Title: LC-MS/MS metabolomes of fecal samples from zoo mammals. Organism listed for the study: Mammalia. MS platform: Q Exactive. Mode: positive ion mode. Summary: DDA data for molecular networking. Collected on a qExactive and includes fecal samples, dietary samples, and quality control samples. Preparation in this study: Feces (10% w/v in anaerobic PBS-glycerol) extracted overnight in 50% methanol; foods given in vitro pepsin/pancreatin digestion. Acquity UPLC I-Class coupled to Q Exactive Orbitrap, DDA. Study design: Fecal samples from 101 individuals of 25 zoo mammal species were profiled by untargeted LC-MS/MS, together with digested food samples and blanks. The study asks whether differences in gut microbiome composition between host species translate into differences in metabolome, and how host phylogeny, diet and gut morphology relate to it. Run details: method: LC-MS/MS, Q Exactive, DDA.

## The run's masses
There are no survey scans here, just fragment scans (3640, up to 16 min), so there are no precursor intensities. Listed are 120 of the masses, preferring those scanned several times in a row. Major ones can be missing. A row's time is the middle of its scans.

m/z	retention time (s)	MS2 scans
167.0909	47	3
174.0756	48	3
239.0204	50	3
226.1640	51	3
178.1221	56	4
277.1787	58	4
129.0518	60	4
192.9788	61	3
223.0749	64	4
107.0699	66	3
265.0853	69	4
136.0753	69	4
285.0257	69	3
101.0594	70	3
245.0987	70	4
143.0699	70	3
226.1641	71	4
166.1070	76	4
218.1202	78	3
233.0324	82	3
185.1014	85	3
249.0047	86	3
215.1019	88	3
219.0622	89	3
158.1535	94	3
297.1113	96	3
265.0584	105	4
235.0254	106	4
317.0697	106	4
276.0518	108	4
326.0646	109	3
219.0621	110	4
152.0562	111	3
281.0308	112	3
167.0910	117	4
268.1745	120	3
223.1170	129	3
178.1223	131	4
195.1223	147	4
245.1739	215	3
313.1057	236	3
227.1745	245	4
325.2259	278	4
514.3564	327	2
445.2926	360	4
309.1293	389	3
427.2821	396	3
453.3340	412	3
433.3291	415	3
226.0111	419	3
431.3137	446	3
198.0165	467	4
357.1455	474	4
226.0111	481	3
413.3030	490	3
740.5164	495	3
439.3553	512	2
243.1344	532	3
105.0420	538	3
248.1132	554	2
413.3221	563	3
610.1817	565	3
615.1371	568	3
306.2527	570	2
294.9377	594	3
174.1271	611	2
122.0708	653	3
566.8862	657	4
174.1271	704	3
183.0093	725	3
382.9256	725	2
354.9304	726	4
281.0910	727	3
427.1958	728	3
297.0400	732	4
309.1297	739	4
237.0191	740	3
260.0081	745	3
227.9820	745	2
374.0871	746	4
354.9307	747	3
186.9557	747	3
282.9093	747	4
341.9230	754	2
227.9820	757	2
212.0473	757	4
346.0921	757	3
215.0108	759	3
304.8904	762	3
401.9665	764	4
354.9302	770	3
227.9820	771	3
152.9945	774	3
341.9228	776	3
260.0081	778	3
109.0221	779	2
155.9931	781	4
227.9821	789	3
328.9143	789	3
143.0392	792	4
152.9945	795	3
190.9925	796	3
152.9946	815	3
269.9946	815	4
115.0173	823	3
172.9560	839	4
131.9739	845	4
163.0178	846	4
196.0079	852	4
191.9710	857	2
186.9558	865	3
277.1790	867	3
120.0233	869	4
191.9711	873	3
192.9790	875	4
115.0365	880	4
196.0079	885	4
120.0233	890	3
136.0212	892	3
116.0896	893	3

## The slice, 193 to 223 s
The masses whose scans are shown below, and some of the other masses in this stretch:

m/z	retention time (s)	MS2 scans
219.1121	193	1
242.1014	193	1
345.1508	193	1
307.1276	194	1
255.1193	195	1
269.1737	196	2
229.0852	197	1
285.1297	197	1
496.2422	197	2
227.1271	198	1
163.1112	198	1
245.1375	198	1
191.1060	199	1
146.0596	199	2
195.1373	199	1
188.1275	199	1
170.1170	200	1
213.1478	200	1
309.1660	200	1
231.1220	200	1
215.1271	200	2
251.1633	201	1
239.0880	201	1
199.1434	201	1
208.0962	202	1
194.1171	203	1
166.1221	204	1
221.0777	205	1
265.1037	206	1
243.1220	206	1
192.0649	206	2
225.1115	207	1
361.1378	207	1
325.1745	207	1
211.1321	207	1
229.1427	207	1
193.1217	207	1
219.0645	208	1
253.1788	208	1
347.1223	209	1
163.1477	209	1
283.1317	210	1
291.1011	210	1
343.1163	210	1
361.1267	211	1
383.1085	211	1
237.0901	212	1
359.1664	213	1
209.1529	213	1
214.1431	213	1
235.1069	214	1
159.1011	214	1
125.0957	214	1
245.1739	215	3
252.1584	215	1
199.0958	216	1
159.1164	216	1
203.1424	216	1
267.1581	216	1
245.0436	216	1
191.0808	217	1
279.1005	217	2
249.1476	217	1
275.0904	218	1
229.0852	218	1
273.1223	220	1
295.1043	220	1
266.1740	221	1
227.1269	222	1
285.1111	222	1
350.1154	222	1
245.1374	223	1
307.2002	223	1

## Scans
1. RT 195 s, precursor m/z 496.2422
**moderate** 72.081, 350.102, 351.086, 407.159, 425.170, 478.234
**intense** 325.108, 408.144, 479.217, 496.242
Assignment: Composition C27H34N3O6+; not identified further.
Peaks: 72.081 = C4H10N+ | 325.108 = C19H17O5+ | 350.102 = C20H16NO5+ | 351.086 = C20H15O6+ | 407.159 = C23H23N2O5+ | 408.144 = C23H22NO6+ | 425.170 = C23H25N2O6+ | 478.234 = C27H32N3O5+ | 479.217 = C27H31N2O6+ | 496.242 = C27H34N3O6+ precursor

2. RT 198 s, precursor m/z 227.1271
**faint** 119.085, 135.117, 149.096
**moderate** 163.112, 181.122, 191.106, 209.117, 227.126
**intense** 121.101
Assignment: Likely formula C12H18O4 ([M+H]+, ion C12H19O4+).
Possible structures for C12H18O4 [M+H]+ (probability): 14% 12-hydroxyjasmonic acid, O=C(O)CC1CCC(=O)C1CC=CCCO | 14% 5-[4-(5-oxooxolan-2-yl)butyl]oxolan-2-one, O=C1CCC(CCCCC2CCC(=O)O2)O1 | 72% something else
Peaks: 119.085 = C9H11+ | 121.101 = C9H13+ | 163.112 = C11H15O+ | 181.122 = C11H17O2+ | 191.106 = C12H15O2+ | 209.117 = C12H17O3+ | 227.126 = C12H19O4+ precursor

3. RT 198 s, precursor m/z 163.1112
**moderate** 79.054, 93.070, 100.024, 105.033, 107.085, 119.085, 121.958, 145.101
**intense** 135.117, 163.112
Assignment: Composition C11H15O+; not identified further. May be an in-source fragment.
Peaks: 79.054 = C6H7+ | 93.070 = C7H9+ | 105.033 = C7H5O+ | 107.085 = C8H11+ | 119.085 = C9H11+ | 135.117 = C10H15+ | 145.101 = C11H13+ | 163.112 = C11H15O+ precursor

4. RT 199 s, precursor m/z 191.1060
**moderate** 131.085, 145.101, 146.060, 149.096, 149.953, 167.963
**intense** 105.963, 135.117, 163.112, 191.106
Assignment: Elutes with scan 2, and together they fit one molecule, C12H18O4, as [M+H]+ there and [M+H-2H2O]+ here. That would make the ion C12H15O2+.
Peaks: 131.085 = C10H11+ | 135.117 = C10H15+ | 145.101 = C11H13+ | 149.096 = C10H13O+ | 163.112 = C11H15O+ | 191.106 = C12H15O2+ precursor

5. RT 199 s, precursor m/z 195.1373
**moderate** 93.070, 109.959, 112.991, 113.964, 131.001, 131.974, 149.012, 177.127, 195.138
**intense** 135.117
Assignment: Composition C12H19O2+; not identified further.
Peaks: 93.070 = C7H9+ | 135.117 = C10H15+ | 177.127 = C12H17O+ | 195.138 = C12H19O2+ precursor

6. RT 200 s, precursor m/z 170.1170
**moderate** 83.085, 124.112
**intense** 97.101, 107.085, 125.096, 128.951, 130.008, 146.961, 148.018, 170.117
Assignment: Composition C9H16NO2+; not identified further.
Peaks: 83.085 = C6H11+ | 97.101 = C7H13+ | 107.085 = C8H11+ | 124.112 = C8H14N+ | 125.096 = C8H13O+ | 170.117 = C9H16NO2+ precursor

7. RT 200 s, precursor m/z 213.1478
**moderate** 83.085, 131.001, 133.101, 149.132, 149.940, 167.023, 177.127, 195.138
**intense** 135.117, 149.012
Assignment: Likely formula C12H20O3 ([M+H]+, ion C12H21O3+).
Possible structures for C12H20O3 [M+H]+ (probability): 16% cucurbic acid, CCC=CCC1C(O)CCC1CC(=O)O | 84% something else
Peaks: 83.085 = C6H11+ | 133.101 = C10H13+ | 135.117 = C10H15+ | 149.132 = C11H17+ | 177.127 = C12H17O+ | 195.138 = C12H19O2+

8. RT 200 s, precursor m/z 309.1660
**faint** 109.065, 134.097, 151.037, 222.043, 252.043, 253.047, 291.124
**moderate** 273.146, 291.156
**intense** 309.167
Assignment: Best ion formula, uncertain: C15H26NaO5+.
Peaks: 109.065 = C7H9O+ | 151.037 = C6H8NaO3+ | 291.156 = C15H24NaO4+ | 309.167 = C15H26NaO5+ precursor

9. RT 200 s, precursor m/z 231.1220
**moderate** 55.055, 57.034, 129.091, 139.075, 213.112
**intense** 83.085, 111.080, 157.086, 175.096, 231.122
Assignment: Composition C11H19O5+; not identified further.
Possible structures for C11H18O5 [M+H]+ (probability): 24% 8-(oxiran-2-ylmethoxy)-8-oxooctanoic acid, O=C(O)CCCCCCC(=O)OCC1CO1 | 3% O=C1CCCCCCC(=O)OC(CO)CO1 (in silico) | 73% something else
Peaks: 55.055 = C4H7+ | 57.034 = C3H5O+ | 83.085 = C6H11+ | 111.080 = C7H11O+ | 129.091 = C7H13O2+ | 139.075 = C8H11O2+ | 157.086 = C8H13O3+ | 175.096 = C8H15O4+ | 213.112 = C11H17O4+ | 231.122 = C11H19O5+ precursor

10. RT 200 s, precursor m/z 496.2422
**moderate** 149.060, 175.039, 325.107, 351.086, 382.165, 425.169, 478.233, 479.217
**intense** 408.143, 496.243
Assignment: Likely formula C27H33N3O6 ([M+H]+, ion C27H34N3O6+).
Possible structures for C27H33N3O6 [M+H]+ (probability): 7% COc1ccc2cc1Oc1cc(cc(OC)c1O)C=CC(=O)NCCCCNCCCNC(=O)C=C2 | 5% COc1cc2ccc1Oc1cc(cc(OC)c1O)C=CC(=O)NCCCCNCCCNC(=O)C=C2 (in silico) | 4% COc1c2ccc(c1OC)Oc1cc(ccc1O)C=CC(=O)NCCCNCCCCNC(=O)C=C2 | 84% something else
Peaks: 149.060 = C9H9O2+ | 175.039 = C10H7O3+ | 325.107 = C19H17O5+ | 351.086 = C20H15O6+ | 382.165 = C22H24NO5+ | 408.143 = C23H22NO6+ | 425.169 = C23H25N2O6+ | 478.233 = C27H32N3O5+ | 479.217 = C27H31N2O6+ | 496.243 = C27H34N3O6+ precursor

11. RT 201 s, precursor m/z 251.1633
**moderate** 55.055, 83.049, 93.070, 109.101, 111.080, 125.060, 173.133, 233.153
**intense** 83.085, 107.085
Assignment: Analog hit: 2-(6-hydroxy-6-methyloctyl)-2H-furan-5-one | CCC(C)(O)CCCCCC1C=CC(=O)O1 | [M+H-H2O]+ | delta +42.0106 | +C2H2O. That gives C15H23O3+. The link is tentative.
Peaks: 55.055 = C4H7+ | 83.049 = C5H7O+ | 83.085 = C6H11+ | 93.070 = C7H9+ | 107.085 = C8H11+ | 109.101 = C8H13+ | 111.080 = C7H11O+ | 125.060 = C7H9O2+ | 173.133 = C13H17+ | 233.153 = C15H21O2+

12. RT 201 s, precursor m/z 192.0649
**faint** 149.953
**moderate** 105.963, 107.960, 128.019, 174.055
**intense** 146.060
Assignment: Likely formula C10H9NO3 ([M+H]+, ion C10H10NO3+).
Possible structures for C10H9NO3 [M+H]+ (probability): 21% 5-hydroxyindole-3-acetic acid, O=C(O)Cc1c[nH]c2ccc(O)cc12 | 9% (2-oxo-2,3-dihydro-1H-indol-3-yl)acetic acid, O=C(O)CC1C(O)=Nc2ccccc21 | 70% something else
Peaks: 146.060 = C9H8NO+ | 174.055 = C10H8NO2+

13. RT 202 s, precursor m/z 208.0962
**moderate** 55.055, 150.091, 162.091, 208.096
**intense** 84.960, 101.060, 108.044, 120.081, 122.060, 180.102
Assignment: Composition C11H14NO3+; not identified further.
Possible structures (probability): 6% 5-[2-formyl-5-(hydroxymethyl)pyrrol-1-yl]pentanoic acid, O=Cc1ccc(CO)n1CCCCC(=O)O as [M+H-H2O]+ (in silico) | 6% CC(C)C1C(=O)OCc2ccc(C=O)n21 as [M+H]+ | 3% CC(CC(=O)O)Cn1c(C=O)ccc1CO as [M+H-H2O]+ (in silico) | 85% something else
Peaks: 55.055 = C4H7+ | 101.060 = C5H9O2+ | 108.044 = C6H6NO+ | 120.081 = C8H10N+ | 122.060 = C7H8NO+ | 150.091 = C9H12NO+ | 162.091 = C10H12NO+ | 180.102 = C10H14NO2+ | 208.096 = C11H14NO3+ precursor

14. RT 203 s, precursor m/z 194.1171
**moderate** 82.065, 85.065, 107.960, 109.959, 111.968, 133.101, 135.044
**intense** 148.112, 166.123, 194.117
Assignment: Composition C11H16NO2+; not identified further.
Peaks: 82.065 = C5H8N+ | 85.065 = C5H9O+ | 133.101 = C10H13+ | 135.044 = C8H7O2+ | 148.112 = C10H14N+ | 166.123 = C10H16NO+ | 194.117 = C11H16NO2+ precursor

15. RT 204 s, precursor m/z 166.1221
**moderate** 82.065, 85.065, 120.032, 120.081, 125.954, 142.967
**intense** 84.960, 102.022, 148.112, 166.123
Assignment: Best ion formula, uncertain: C10H16NO+. Some main peaks are unassigned, so the spectrum may be mixed.

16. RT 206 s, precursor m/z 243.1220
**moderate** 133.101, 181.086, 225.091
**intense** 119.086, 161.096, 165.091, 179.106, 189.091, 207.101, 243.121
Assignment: Likely formula C12H18O5 ([M+H]+, ion C12H19O5+).
Peaks: 119.086 = C9H11+ | 133.101 = C10H13+ | 161.096 = C11H13O+ | 165.091 = C10H13O2+ | 179.106 = C11H15O2+ | 181.086 = C10H13O3+ | 189.091 = C12H13O2+ | 207.101 = C12H15O3+ | 243.121 = C12H19O5+ precursor

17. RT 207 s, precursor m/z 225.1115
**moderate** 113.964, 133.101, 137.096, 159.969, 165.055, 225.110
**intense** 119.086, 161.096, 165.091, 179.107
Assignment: Elutes with scan 16, and the two masses fit one molecule, C12H18O5, as [M+H]+ there and [M+H-H2O]+ here. The ion is then C12H17O4+.
Peaks: 119.086 = C9H11+ | 133.101 = C10H13+ | 137.096 = C9H13O+ | 161.096 = C11H13O+ | 165.055 = C9H9O3+ | 165.091 = C10H13O2+ | 179.107 = C11H15O2+ | 225.110 = C12H17O4+ precursor

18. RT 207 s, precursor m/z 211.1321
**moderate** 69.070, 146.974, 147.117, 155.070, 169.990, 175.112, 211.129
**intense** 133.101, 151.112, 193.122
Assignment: Level 2: Jasmonic acid | C12H18O3 | [M+H]+ | CCC=CCC1C(=O)CCC1CC(=O)O.
Peaks: 69.070 = C5H9+ (*CC=CCC) | 133.101 = C10H13+ | 147.117 = C11H15+ | 151.112 = C10H15O+ (*C1CCC(=O)C1CC=CCC) | 155.070 = C8H11O3+ (*CC1C(=O)CCC1CC(=O)O) | 175.112 = C12H15O+ | 193.122 = C12H17O2+

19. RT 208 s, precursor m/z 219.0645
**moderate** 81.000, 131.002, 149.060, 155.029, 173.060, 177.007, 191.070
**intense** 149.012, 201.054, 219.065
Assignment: Composition C12H11O4+; not identified further.
Possible structures for C12H10O4 [M+H]+ (probability): 10% CC(=O)c1c(O)ccc2c(C)cc(=O)oc12 | 90% something else
Peaks: 149.060 = C9H9O2+ | 173.060 = C11H9O2+ | 191.070 = C11H11O3+ | 201.054 = C12H9O3+ | 219.065 = C12H11O4+ precursor

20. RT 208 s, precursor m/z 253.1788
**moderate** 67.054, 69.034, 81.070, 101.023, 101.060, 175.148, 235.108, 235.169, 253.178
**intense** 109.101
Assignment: Composition C15H25O3+; not identified further.
Peaks: 67.054 = C5H7+ | 69.034 = C4H5O+ | 81.070 = C6H9+ | 101.023 = C4H5O3+ | 101.060 = C5H9O2+ | 109.101 = C8H13+ | 175.148 = C13H19+ | 235.169 = C15H23O2+ | 253.178 = C15H25O3+ precursor

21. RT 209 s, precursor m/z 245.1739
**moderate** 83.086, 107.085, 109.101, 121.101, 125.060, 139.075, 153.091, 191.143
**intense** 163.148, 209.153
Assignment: Level 3: related to the [M+H]+ ion of 3-hydroxylauric acid, CCCCCCCCCC(O)CC(=O)O, with +CO (+27.9949 Da). So [M+H]+ of C13H24O4. The link is tentative.
Peaks: 83.086 = C6H11+ | 107.085 = C8H11+ | 109.101 = C8H13+ | 121.101 = C9H13+ | 125.060 = C7H9O2+ | 163.148 = C12H19+ | 191.143 = C13H19O+ | 209.153 = C13H21O2+

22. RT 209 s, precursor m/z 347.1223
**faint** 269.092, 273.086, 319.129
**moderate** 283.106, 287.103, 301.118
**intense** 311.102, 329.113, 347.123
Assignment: Likely formula C17H18N2O6 ([M+H]+, ion C17H19N2O6+).
Possible structures for C17H18N2O6 [M+H]+ (probability): 21% O=Cc1cc(CCC(=O)O)c(Cc2[nH]c(C=O)cc2CCC(=O)O)[nH]1 | 79% something else
Peaks: 287.103 = C15H15N2O4+ | 301.118 = C16H17N2O4+ | 311.102 = C17H15N2O4+ | 329.113 = C17H17N2O5+ | 347.123 = C17H19N2O6+ precursor

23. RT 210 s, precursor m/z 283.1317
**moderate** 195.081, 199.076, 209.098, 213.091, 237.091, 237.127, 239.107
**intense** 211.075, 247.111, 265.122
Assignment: Composition C18H19O3+; not identified further.
Peaks: 195.081 = C14H11O+ | 199.076 = C13H11O2+ | 211.075 = C14H11O2+ | 213.091 = C14H13O2+ | 237.091 = C16H13O2+ | 237.127 = C17H17O+ | 239.107 = C16H15O2+ | 247.111 = C18H15O+ | 265.122 = C18H17O2+

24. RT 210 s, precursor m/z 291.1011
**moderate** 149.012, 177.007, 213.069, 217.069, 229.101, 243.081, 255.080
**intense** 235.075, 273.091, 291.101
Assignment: Mass differences fit H2O to 273.091, 2 H2O to 255.080. Formula candidates: C19H15O3+ 0.62. If C19H15O3+: assigned product ions: 273.091 C19H13O2+, 255.080 C19H11O+, 243.081 C18H11O+, 235.075 C16H11O2+, 229.101 C18H13+, 213.069 C17H9+. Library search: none.

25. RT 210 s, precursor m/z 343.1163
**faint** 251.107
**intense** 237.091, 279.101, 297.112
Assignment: Composition C19H19O6+; not identified further.
Peaks: 237.091 = C16H13O2+ | 279.101 = C18H15O3+ | 297.112 = C18H17O4+

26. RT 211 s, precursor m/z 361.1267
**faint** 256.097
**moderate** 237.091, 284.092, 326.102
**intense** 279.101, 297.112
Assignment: Likely formula C19H20O7 ([M+H]+, ion C19H21O7+).
Possible structures for C19H20O7 [M+H]+ (probability): 6% O=C1Cc2ccc(O)c(c2)-c2cc(ccc2O)CC(O)C(O)C(O)C1O | 5% CC1CC(=O)C2C(O)(C1)CC(O)C13OC21C(=O)c1cccc(O)c1C3O | 89% something else
Peaks: 237.091 = C16H13O2+ | 279.101 = C18H15O3+ | 297.112 = C18H17O4+

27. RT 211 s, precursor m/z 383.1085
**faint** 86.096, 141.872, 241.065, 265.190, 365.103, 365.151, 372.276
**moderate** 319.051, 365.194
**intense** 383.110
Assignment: Elutes with scan 26, and the two masses fit one molecule, C19H20O7, as [M+H]+ there and [M+Na]+ here. From this scan alone: Fragments with one fitting formula: 86.096 C5H12N+. Commonly read as 86.096 (leucine or isoleucine immonium), though other structures fit. No confident formula. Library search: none.

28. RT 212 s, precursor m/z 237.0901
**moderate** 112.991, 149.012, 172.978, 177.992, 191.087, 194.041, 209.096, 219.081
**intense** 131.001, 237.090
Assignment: Best ion formula, uncertain: C16H13O2+. The call may need more than this one scan.

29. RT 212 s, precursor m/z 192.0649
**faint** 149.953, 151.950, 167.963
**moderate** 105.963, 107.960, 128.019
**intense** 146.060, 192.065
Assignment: Likely formula C10H9NO3 ([M+H]+, ion C10H10NO3+).
Possible structures for C10H9NO3 [M+H]+ (probability): 21% 5-hydroxyindole-3-acetic acid, O=C(O)Cc1c[nH]c2ccc(O)cc12 | 9% (2-oxo-2,3-dihydro-1H-indol-3-yl)acetic acid, O=C(O)CC1C(O)=Nc2ccccc21 | 70% something else
Peaks: 146.060 = C9H8NO+ | 192.065 = C10H10NO3+ precursor

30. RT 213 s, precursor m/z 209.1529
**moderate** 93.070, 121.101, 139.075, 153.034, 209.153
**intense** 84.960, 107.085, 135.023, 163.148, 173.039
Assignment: Comes out with scan 21, and the two masses fit one molecule, C13H24O4, as [M+H]+ there and [M+H-2H2O]+ here. The ion is then C13H21O2+.
Peaks: 93.070 = C7H9+ | 107.085 = C8H11+ | 121.101 = C9H13+ | 139.075 = C8H11O2+ | 163.148 = C12H19+ | 209.153 = C13H21O2+ precursor

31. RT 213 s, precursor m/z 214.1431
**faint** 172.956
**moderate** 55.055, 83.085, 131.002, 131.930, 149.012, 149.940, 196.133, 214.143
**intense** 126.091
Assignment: Composition C11H20NO3+; not identified further.
Peaks: 55.055 = C4H7+ | 83.085 = C6H11+ | 126.091 = C7H12NO+ | 196.133 = C11H18NO2+ | 214.143 = C11H20NO3+ precursor

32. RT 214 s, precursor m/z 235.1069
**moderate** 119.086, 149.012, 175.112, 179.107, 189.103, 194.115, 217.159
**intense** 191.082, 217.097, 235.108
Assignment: Best ion formula, uncertain: C12H15N2O3+. May be an in-source fragment.
Peaks: 119.086 = C9H11+ | 179.107 = C11H15O2+ | 189.103 = C11H13N2O+ | 191.082 = C10H11N2O2+ | 217.097 = C12H13N2O2+ | 235.108 = C12H15N2O3+ precursor

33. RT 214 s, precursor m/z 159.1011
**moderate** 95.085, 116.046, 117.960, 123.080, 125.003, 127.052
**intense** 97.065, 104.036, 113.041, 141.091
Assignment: Likely formula C8H14O3 ([M+H]+, ion C8H15O3+).
Peaks: 95.085 = C7H11+ | 97.065 = C6H9O+ | 123.080 = C8H11O+ | 141.091 = C8H13O2+

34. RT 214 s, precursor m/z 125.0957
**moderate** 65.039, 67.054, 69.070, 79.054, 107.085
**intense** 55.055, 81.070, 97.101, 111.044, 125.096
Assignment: Composition C8H13O+; not identified further.
Peaks: 55.055 = C4H7+ | 65.039 = C5H5+ | 67.054 = C5H7+ | 69.070 = C5H9+ | 79.054 = C6H7+ | 81.070 = C6H9+ | 97.101 = C7H13+ | 107.085 = C8H11+ | 125.096 = C8H13O+ precursor

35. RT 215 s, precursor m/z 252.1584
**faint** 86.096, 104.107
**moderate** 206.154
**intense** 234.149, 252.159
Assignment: Likely formula C14H21NO3 ([M+H]+, ion C14H22NO3+).
Possible structures for C14H21NO3 [M+H]+ (probability): 10% CC(C)CC(NCCc1ccc(O)cc1)C(=O)O | 6% 8-(5-hydroxy-6-methyl-2-pyridinyl)octanoic acid, Cc1nc(CCCCCCCC(=O)O)ccc1O | 5% 2-[(2-hydroxy-2-phenylethyl)amino]-4-methylpentanoic acid, CC(C)CC(NCC(O)c1ccccc1)C(=O)O | 79% something else
Peaks: 206.154 = C13H20NO+ | 234.149 = C14H20NO2+ | 252.159 = C14H22NO3+ precursor

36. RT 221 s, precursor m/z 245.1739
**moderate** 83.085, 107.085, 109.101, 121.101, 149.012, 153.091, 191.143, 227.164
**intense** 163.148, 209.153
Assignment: Level 3: related to the [M+H]+ ion of 3-hydroxylauric acid, CCCCCCCCCC(O)CC(=O)O, with +CO (+27.9949 Da). So [M+H]+ of C13H24O4. The scaffold is a hypothesis.
Peaks: 83.085 = C6H11+ | 107.085 = C8H11+ | 109.101 = C8H13+ | 121.101 = C9H13+ | 163.148 = C12H19+ | 191.143 = C13H19O+ | 209.153 = C13H21O2+ | 227.164 = C13H23O3+

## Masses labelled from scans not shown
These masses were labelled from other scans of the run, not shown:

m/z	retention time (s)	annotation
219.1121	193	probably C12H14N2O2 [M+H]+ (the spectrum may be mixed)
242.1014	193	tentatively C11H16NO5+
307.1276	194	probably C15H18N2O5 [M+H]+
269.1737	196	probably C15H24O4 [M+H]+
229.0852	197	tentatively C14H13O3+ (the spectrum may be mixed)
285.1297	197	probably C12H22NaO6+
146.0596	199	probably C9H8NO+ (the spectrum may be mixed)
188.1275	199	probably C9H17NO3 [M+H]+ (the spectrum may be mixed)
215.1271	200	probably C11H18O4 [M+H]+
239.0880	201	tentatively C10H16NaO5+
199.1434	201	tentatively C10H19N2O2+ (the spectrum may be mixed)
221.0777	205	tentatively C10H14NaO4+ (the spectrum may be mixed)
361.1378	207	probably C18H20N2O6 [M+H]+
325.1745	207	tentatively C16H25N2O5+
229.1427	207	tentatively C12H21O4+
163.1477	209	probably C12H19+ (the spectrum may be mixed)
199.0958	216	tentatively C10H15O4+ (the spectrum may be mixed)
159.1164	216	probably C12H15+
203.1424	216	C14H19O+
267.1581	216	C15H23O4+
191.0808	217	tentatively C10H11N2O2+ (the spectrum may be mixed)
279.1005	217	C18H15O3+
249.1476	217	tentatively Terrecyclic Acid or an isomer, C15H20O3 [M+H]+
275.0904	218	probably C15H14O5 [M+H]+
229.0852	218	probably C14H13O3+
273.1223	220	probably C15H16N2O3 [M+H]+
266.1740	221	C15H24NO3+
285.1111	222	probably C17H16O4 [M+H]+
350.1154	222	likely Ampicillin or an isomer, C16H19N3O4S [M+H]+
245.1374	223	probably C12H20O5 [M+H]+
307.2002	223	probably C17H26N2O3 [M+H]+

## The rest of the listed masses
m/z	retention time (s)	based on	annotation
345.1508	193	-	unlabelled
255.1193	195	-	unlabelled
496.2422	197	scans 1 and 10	probably C27H33N3O6 [M+H]+
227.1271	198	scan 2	probably C12H18O4 [M+H]+
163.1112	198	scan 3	probably C11H15O+
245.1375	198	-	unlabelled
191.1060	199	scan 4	C12H15O2+
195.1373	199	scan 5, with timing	probably [M+H-H2O]+ of the molecule that gives 213.1478 (C12H20O3)
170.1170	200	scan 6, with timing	probably [M+H-H2O]+ of the molecule that gives 188.1275 (C9H17NO3)
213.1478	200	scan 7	probably C12H20O3 [M+H]+
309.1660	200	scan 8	tentatively C15H26NaO5+
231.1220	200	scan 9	C11H19O5+
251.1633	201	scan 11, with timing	probably [M+H-H2O]+ of the molecule that gives 269.1737 (C15H24O4)
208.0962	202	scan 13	C11H14NO3+
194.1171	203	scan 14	C11H16NO2+
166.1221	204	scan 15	tentatively C10H16NO+ (the spectrum may be mixed)
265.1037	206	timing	probably [M+Na]+ of the molecule that gives 243.1220 (C12H18O5)
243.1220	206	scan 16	probably C12H18O5 [M+H]+
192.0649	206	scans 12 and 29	probably C10H9NO3 [M+H]+
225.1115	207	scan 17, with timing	probably [M+H-H2O]+ of the molecule that gives 243.1220 (C12H18O5)
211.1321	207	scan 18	putatively Jasmonic acid, C12H18O3 [M+H]+
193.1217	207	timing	probably [M+H-H2O]+ of the molecule that gives 211.1321 (putatively Jasmonic acid)
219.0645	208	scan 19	C12H11O4+
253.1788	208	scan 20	C15H25O3+
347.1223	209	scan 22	probably C17H18N2O6 [M+H]+
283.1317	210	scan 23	C18H19O3+
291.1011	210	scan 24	unlabelled
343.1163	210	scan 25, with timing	probably [M+H-H2O]+ of the molecule that gives 361.1267 (C19H20O7)
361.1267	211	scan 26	probably C19H20O7 [M+H]+
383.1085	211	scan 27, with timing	probably [M+Na]+ of the molecule that gives 361.1267 (C19H20O7)
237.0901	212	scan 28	tentatively C16H13O2+
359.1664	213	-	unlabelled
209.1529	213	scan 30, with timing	probably [M+H-2H2O]+ of the molecule that gives 245.1739 (C13H24O4)
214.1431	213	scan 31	C11H20NO3+
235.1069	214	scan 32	tentatively C12H15N2O3+
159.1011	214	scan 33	probably C8H14O3 [M+H]+
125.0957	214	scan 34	C8H13O+
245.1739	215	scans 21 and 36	probably C13H24O4 [M+H]+
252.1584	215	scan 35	probably C14H21NO3 [M+H]+
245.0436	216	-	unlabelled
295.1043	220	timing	probably [M+Na]+ of the molecule that gives 273.1223 (C15H16N2O3)
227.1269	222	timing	probably [M+H-H2O]+ of the molecule that gives 245.1374 (C12H20O5)

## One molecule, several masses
- At 196 s, 2 masses probably come from one molecule, C15H24O4: 269.1737 [M+H]+ and 251.1633 [M+H-H2O]+.
- At 199 s, 2 masses probably come from one molecule, C9H17NO3: 188.1275 [M+H]+ and 170.1170 [M+H-H2O]+.
- At 200 s, 2 masses probably come from one molecule, C12H20O3: 213.1478 [M+H]+ and 195.1373 [M+H-H2O]+.
- At 206 s, 3 masses probably come from one molecule, C12H18O5: 243.1220 [M+H]+, 265.1037 [M+Na]+ and 225.1115 [M+H-H2O]+.
- At 207 s, 2 masses probably come from one molecule, putatively Jasmonic acid (C12H18O3): 211.1321 [M+H]+ and 193.1217 [M+H-H2O]+.
- At 211 s, 3 masses probably come from one molecule, C19H20O7: 361.1267 [M+H]+, 383.1085 [M+Na]+ and 343.1163 [M+H-H2O]+.
- At 215 s, 2 masses probably come from one molecule, C13H24O4: 245.1739 [M+H]+ and 209.1529 [M+H-2H2O]+.
- At 220 s, 2 masses probably come from one molecule, C15H16N2O3: 273.1223 [M+H]+ and 295.1043 [M+Na]+.
- At 223 s, 2 masses probably come from one molecule, C12H20O5: 245.1374 [M+H]+ and 227.1269 [M+H-H2O]+.